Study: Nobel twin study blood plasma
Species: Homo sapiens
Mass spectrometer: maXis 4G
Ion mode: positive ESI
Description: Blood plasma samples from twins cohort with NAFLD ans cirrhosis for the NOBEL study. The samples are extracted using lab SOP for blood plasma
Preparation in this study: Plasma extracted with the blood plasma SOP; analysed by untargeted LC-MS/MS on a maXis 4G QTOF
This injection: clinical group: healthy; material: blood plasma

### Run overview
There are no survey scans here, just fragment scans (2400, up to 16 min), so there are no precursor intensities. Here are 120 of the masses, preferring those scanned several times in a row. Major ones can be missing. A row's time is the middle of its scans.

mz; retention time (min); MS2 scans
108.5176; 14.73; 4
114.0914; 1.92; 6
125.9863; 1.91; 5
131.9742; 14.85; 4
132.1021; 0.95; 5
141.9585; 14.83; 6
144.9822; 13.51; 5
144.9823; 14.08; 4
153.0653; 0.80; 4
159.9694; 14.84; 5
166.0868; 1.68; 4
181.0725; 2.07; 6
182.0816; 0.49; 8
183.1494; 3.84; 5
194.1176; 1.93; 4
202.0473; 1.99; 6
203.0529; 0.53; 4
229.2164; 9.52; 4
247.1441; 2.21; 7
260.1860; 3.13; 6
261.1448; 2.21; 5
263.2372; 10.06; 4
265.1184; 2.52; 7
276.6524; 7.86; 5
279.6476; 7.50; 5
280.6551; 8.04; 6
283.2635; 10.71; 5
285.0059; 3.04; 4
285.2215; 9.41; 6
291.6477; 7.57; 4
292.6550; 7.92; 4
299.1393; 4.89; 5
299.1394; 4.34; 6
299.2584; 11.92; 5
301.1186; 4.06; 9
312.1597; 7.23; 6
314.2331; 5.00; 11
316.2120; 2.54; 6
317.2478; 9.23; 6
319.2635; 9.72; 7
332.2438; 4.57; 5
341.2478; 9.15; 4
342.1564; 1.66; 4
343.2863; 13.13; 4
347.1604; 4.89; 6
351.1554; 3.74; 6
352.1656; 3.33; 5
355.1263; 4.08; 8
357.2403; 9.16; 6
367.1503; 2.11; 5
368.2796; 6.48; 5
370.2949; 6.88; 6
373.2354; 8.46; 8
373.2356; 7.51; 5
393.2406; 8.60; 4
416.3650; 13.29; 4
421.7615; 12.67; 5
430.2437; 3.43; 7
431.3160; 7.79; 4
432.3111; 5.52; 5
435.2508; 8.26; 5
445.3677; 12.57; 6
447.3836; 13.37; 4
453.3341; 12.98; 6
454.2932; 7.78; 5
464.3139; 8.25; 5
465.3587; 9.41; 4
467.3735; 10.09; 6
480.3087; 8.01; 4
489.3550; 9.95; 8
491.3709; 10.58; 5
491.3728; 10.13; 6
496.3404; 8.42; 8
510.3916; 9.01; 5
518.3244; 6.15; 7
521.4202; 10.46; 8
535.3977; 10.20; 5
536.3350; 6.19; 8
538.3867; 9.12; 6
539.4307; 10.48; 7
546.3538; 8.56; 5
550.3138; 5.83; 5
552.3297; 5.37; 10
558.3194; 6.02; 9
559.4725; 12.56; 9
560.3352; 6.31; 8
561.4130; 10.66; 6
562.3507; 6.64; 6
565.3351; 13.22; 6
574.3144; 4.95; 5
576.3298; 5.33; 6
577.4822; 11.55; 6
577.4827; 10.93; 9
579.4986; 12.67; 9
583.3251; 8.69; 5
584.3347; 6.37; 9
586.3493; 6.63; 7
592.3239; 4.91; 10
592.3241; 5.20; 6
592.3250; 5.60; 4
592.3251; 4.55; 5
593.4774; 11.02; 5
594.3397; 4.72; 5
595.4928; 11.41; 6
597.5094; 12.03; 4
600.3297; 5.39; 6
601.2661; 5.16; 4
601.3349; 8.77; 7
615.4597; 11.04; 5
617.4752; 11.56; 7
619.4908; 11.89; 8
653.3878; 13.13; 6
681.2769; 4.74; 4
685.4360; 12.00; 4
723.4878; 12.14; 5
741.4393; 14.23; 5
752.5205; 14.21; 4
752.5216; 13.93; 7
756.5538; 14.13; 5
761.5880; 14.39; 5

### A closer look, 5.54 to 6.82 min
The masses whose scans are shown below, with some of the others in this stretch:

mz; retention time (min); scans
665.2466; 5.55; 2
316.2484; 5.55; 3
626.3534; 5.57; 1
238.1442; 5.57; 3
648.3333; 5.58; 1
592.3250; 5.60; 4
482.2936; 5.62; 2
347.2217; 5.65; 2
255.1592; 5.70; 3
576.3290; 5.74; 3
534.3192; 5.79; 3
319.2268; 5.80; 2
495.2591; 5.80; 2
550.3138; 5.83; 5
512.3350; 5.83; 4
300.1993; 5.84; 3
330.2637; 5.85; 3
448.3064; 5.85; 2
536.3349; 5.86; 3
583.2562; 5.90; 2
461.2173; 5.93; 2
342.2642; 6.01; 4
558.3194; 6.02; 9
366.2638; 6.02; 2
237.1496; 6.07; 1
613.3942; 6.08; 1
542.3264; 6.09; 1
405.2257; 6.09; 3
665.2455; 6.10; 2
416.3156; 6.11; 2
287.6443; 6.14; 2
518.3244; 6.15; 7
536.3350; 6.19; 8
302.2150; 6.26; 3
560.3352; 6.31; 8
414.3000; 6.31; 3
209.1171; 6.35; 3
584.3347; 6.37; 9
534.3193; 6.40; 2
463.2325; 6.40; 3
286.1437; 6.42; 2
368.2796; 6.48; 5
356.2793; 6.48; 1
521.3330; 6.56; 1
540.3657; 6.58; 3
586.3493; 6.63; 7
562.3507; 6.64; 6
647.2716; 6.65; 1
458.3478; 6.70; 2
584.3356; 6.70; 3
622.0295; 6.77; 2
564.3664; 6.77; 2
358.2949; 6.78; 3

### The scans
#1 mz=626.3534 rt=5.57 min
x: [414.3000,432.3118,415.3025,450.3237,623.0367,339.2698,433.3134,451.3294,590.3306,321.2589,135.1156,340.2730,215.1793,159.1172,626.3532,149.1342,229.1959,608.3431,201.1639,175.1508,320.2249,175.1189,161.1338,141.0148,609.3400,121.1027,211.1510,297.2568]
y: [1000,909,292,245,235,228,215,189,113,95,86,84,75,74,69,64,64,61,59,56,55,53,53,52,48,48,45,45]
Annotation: Likely formula C32H51NO11 ([M+H]+, ion C32H52NO11+).
Ranked candidates for C32H51NO11 [M+H]+:
Glycochenodeoxycholic acid 3-glucuronide, CC(CCC(=O)NCC(=O)O)C1CCC2C3C(O)CC4CC(OC5OC(C(=O)O)C(O)C(O)C5O)CCC4(C)C3CCC12C: 14%
CC(CCC(=O)NCC(=O)O)C1CCC2C3CCC4CC(OC5OC(C(=O)O)C(O)C(O)C5O)CCC4(C)C3CC(O)C12C (in silico): 8%
something else: 78%
Peak formulas, by exact mass:
159.1172: C12H15+
201.1639: C15H21+
215.1793: C16H23+
229.1959: C17H25+
321.2589: C24H33+
414.3000: C26H40NO3+
432.3118: C26H42NO4+
451.3294: C26H45NO5+•
608.3431: C32H50NO10+ (loss of H2O)
626.3532: precursor

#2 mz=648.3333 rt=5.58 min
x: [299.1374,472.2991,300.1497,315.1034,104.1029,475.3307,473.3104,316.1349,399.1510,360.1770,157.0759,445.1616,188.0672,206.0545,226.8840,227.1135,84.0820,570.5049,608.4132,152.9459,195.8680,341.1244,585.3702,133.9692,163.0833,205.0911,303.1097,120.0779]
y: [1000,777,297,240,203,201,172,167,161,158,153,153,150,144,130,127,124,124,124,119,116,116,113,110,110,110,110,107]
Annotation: Comes out with scan 1, and the two masses fit one molecule, C32H51NO11, as [M+H]+ there and [M+Na]+ here. That would make the ion C32H51NNaO11+.

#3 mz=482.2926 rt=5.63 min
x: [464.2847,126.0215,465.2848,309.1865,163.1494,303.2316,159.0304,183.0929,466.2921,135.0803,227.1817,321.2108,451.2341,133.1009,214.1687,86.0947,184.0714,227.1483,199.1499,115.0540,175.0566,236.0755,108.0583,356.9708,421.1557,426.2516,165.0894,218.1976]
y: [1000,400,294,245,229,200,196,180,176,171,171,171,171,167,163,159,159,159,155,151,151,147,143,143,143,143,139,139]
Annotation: Fragments with one fitting formula: 135.0803 C9H11O+, 133.1009 C10H13+, 115.0540 C9H7+.

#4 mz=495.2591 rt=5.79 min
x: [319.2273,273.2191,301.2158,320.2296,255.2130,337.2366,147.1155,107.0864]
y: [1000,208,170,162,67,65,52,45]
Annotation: Likely formula C26H38O9 ([M+H]+, ion C26H39O9+). A better scan would help confirm this.
Peak formulas, by exact mass:
107.0864: C8H11+
301.2158: C20H29O2+
319.2273: C20H31O3+
337.2366: C20H33O4+

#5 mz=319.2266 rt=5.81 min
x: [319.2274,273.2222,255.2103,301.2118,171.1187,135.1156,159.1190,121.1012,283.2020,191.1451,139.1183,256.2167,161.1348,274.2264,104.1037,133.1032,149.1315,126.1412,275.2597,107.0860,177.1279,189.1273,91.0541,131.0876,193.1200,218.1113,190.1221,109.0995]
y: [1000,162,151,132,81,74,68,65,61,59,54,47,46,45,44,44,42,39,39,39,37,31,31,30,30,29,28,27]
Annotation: Ion formula C20H31O3+; adduct and structure open.

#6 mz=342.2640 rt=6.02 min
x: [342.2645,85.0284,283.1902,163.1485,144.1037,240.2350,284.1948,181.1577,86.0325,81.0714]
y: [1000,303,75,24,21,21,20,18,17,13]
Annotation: Ion formula C19H36NO4+; adduct and structure open. Likely class: Fatty Acyls.
Peak formulas, by exact mass:
85.0284: C4H5O2+
163.1485: C12H19+
283.1902: C16H27O4+ (loss of C3H9N)
342.2645: precursor

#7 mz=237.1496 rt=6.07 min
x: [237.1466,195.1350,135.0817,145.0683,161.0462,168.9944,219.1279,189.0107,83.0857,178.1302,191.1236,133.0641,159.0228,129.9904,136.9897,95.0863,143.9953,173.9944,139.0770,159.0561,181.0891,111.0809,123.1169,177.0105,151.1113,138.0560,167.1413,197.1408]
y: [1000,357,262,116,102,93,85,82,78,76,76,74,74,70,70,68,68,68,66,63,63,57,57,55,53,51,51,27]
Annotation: Fragments with one fitting formula: 123.1169 C9H15+, 111.0809 C7H11O+, 83.0857 C6H11+.

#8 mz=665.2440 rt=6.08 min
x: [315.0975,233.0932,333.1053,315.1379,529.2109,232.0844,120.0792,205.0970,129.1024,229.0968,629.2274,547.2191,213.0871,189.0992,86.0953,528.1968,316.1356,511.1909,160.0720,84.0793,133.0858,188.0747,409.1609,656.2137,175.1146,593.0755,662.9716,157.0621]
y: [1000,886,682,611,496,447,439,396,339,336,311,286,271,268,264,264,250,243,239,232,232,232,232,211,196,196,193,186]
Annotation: Fragments with one fitting formula: 133.0858 C6H13O3+, 129.1024 C6H13N2O+. Often a marker: 133.0858 (polyethylene glycol unit); isomers are possible.

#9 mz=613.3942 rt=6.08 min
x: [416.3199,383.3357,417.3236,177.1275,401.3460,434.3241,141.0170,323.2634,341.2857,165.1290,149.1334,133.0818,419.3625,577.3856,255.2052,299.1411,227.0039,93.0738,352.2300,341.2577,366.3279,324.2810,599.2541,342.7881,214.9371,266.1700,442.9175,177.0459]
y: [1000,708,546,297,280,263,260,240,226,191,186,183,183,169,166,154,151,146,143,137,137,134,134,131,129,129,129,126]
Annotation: Ion formula C33H57O10+; adduct and structure open. A better scan would help confirm this. Some main peaks are unassigned, so the spectrum may be mixed.

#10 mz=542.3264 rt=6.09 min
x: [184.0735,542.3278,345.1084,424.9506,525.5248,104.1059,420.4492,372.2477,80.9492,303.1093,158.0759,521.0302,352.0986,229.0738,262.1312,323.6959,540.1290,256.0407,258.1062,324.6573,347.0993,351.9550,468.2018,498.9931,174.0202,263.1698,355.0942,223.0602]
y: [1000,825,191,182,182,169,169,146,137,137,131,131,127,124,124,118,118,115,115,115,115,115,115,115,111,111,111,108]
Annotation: lysophosphatidylcholine; LPC 20:5; C28H48NO7P; [M+H]+.
Peak formulas, by exact mass:
229.0738: C13H11NO3+•
542.3278: precursor

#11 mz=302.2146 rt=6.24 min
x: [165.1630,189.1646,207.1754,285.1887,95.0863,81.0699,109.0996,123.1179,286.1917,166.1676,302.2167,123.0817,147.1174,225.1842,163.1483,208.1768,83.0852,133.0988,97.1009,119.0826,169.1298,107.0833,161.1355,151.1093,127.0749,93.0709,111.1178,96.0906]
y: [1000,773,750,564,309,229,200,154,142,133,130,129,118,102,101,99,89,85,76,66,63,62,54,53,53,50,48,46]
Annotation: Ion formula C16H32NO2S+; adduct and structure open.
Peak formulas, by exact mass:
81.0699: C6H9+
83.0852: C6H11+
93.0709: C7H9+
95.0863: C7H11+
97.1009: C7H13+
111.1178: C8H15+
123.1179: C9H15+
127.0749: C7H11O2+
147.1174: C11H15+
161.1355: C9H21S+
163.1483: C12H19+
165.1630: C12H21+
189.1646: C14H21+
207.1754: C14H23O+
225.1842: C14H25O2+ (loss of C2H7NS)
285.1887: C16H29O2S+ (loss of NH3)
302.2167: precursor

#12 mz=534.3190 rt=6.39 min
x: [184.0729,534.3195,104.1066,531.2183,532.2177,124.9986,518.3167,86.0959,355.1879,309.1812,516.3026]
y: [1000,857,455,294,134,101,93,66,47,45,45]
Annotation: Likely formula C26H48NO8P ([M+H]+, ion C26H49NO8P+).
Ranked candidates for C26H48NO8P [M+H]+:
CCCc1oc(CCCCCCCCC(=O)OCC(O)COP(=O)([O-])OCC[N+](C)(C)C)c(C)c1C (in silico): 6%
CCCc1oc(CCCCCCCCC(=O)OC(CO)COP(=O)([O-])OCC[N+](C)(C)C)c(C)c1C (in silico): 4%
something else: 90%
Peak formulas, by exact mass:
86.0959: C5H12N+
104.1066: C5H14NO+
355.1879: C15H32O7P+
534.3195: precursor

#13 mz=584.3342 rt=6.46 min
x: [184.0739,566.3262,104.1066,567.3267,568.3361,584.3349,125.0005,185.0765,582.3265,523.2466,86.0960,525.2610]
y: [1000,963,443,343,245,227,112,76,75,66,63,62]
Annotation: Likely formula C30H50NO8P ([M+H]+, ion C30H51NO8P+).
Peak formulas, by exact mass:
86.0960: C5H12N+
104.1066: C5H14NO+
125.0005: C2H6O4P+
525.2610: C27H42O8P+ (loss of C3H9N)
566.3262: C30H49NO7P+ (loss of H2O)
584.3349: precursor

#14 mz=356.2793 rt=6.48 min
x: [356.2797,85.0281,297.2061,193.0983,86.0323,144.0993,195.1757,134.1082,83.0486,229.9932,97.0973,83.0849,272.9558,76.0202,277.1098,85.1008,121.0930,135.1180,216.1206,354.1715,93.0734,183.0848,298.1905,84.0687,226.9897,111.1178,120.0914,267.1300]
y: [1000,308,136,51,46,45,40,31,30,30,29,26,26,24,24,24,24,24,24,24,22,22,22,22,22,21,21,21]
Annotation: Ion formula C20H38NO4+; adduct and structure open.
Peak formulas, by exact mass:
83.0486: C5H7O+
83.0849: C6H11+
85.0281: C4H5O2+
85.1008: C6H13+
111.1178: C8H15+
134.1082: C10H14+•
297.2061: C17H29O4+ (loss of C3H9N)
356.2797: precursor

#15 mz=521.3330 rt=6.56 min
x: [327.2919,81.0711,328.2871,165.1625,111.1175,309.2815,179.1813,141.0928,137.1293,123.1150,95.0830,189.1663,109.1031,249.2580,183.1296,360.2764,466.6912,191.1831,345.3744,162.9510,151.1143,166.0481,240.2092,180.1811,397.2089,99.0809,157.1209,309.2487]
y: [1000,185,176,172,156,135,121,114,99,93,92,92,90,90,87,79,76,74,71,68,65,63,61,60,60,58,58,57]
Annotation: Best ion formula, uncertain: C26H49O10+. A better scan would help confirm this.

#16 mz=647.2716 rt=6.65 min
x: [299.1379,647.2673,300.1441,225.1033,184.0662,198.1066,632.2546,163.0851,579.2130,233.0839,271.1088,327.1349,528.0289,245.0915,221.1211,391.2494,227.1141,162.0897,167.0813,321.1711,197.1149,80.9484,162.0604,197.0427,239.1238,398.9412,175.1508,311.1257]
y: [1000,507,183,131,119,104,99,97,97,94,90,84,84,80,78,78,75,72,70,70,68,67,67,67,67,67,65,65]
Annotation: Fragments with one fitting formula: 167.0813 C8H11N2O2+.

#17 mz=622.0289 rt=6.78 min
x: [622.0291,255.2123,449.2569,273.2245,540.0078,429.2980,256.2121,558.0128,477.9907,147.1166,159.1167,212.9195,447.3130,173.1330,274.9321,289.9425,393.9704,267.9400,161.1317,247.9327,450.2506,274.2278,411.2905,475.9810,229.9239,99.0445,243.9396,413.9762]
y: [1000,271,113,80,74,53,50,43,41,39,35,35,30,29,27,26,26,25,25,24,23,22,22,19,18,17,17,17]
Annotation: Mass differences fit CH2O2 + H2O to 558.0128. Fragments with one fitting formula: 173.1330 C13H17+, 159.1167 C12H15+, 147.1166 C11H15+, 99.0445 C5H7O2+.

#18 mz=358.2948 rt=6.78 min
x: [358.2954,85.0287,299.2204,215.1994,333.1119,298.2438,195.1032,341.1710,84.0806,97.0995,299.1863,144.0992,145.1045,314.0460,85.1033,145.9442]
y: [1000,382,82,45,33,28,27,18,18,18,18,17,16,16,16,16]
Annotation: Best ion formula, uncertain: C20H40NO4+.
Peak formulas, by exact mass:
84.0806: C5H10N+
85.0287: C4H5O2+
358.2954: precursor

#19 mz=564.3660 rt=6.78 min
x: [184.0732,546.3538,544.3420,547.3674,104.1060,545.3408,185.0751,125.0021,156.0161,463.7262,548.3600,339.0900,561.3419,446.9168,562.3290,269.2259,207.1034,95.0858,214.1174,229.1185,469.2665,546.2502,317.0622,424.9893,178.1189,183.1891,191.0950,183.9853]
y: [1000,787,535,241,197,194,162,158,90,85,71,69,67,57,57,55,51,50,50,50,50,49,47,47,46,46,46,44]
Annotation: Best ion formula, uncertain: C28H55NO8P+. A better scan would help confirm this.

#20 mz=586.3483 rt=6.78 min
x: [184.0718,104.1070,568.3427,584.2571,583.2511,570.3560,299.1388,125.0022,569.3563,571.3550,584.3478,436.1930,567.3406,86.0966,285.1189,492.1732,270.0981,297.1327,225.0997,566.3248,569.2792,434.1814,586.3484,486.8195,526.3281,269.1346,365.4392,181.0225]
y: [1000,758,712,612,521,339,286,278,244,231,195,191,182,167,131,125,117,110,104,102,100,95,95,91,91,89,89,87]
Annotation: Best ion formula, uncertain: C28H54NNaO8P+.

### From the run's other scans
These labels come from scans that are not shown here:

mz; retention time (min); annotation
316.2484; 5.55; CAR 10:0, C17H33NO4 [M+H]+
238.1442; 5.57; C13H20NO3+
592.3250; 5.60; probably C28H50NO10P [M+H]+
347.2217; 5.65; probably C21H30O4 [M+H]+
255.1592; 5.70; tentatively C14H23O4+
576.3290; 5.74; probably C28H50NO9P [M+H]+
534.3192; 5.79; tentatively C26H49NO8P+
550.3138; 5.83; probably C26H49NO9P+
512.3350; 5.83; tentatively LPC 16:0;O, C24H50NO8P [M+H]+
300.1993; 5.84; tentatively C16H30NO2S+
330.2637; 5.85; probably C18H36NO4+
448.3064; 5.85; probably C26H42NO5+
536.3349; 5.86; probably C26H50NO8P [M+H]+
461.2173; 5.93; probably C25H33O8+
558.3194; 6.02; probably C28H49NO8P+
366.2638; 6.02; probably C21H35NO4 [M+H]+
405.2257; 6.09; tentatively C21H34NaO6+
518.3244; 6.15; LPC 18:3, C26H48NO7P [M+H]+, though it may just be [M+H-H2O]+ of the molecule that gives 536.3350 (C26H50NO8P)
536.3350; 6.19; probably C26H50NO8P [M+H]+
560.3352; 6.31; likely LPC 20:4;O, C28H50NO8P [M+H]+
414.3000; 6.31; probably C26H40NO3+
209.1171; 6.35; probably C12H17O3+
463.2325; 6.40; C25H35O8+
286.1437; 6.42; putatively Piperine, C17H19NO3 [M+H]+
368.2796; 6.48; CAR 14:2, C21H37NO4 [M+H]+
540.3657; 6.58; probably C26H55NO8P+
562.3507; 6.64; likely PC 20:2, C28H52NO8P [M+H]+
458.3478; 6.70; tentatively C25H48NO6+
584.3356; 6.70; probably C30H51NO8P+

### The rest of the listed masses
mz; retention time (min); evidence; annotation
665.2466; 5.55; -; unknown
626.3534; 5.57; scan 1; probably C32H51NO11 [M+H]+
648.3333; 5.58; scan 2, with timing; probably [M+Na]+ of the molecule that gives 626.3534 (C32H51NO11)
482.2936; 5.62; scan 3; unknown
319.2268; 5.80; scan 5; probably C20H31O3+
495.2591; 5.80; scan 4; probably C26H38O9 [M+H]+
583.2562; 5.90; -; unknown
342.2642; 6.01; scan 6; C19H36NO4+
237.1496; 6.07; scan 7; unknown
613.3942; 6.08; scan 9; probably C33H57O10+ (the spectrum may be mixed)
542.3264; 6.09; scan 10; LPC 20:5, C28H48NO7P [M+H]+
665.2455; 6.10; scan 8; unknown
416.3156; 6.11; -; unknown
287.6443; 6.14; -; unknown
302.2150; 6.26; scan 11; C16H32NO2S+
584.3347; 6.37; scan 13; probably C30H50NO8P [M+H]+
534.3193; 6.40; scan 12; probably C26H48NO8P [M+H]+
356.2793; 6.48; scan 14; C20H38NO4+
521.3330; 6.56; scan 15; tentatively C26H49O10+
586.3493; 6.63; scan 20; tentatively C28H54NNaO8P+
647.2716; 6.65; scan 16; unknown
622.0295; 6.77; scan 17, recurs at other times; unknown (perhaps background, or a peak's tail)
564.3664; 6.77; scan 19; tentatively C28H55NO8P+
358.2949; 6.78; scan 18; tentatively C20H40NO4+

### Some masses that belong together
- At 5.57 min, 2 masses probably come from one molecule, C32H51NO11: 626.3534 [M+H]+ and 648.3333 [M+Na]+.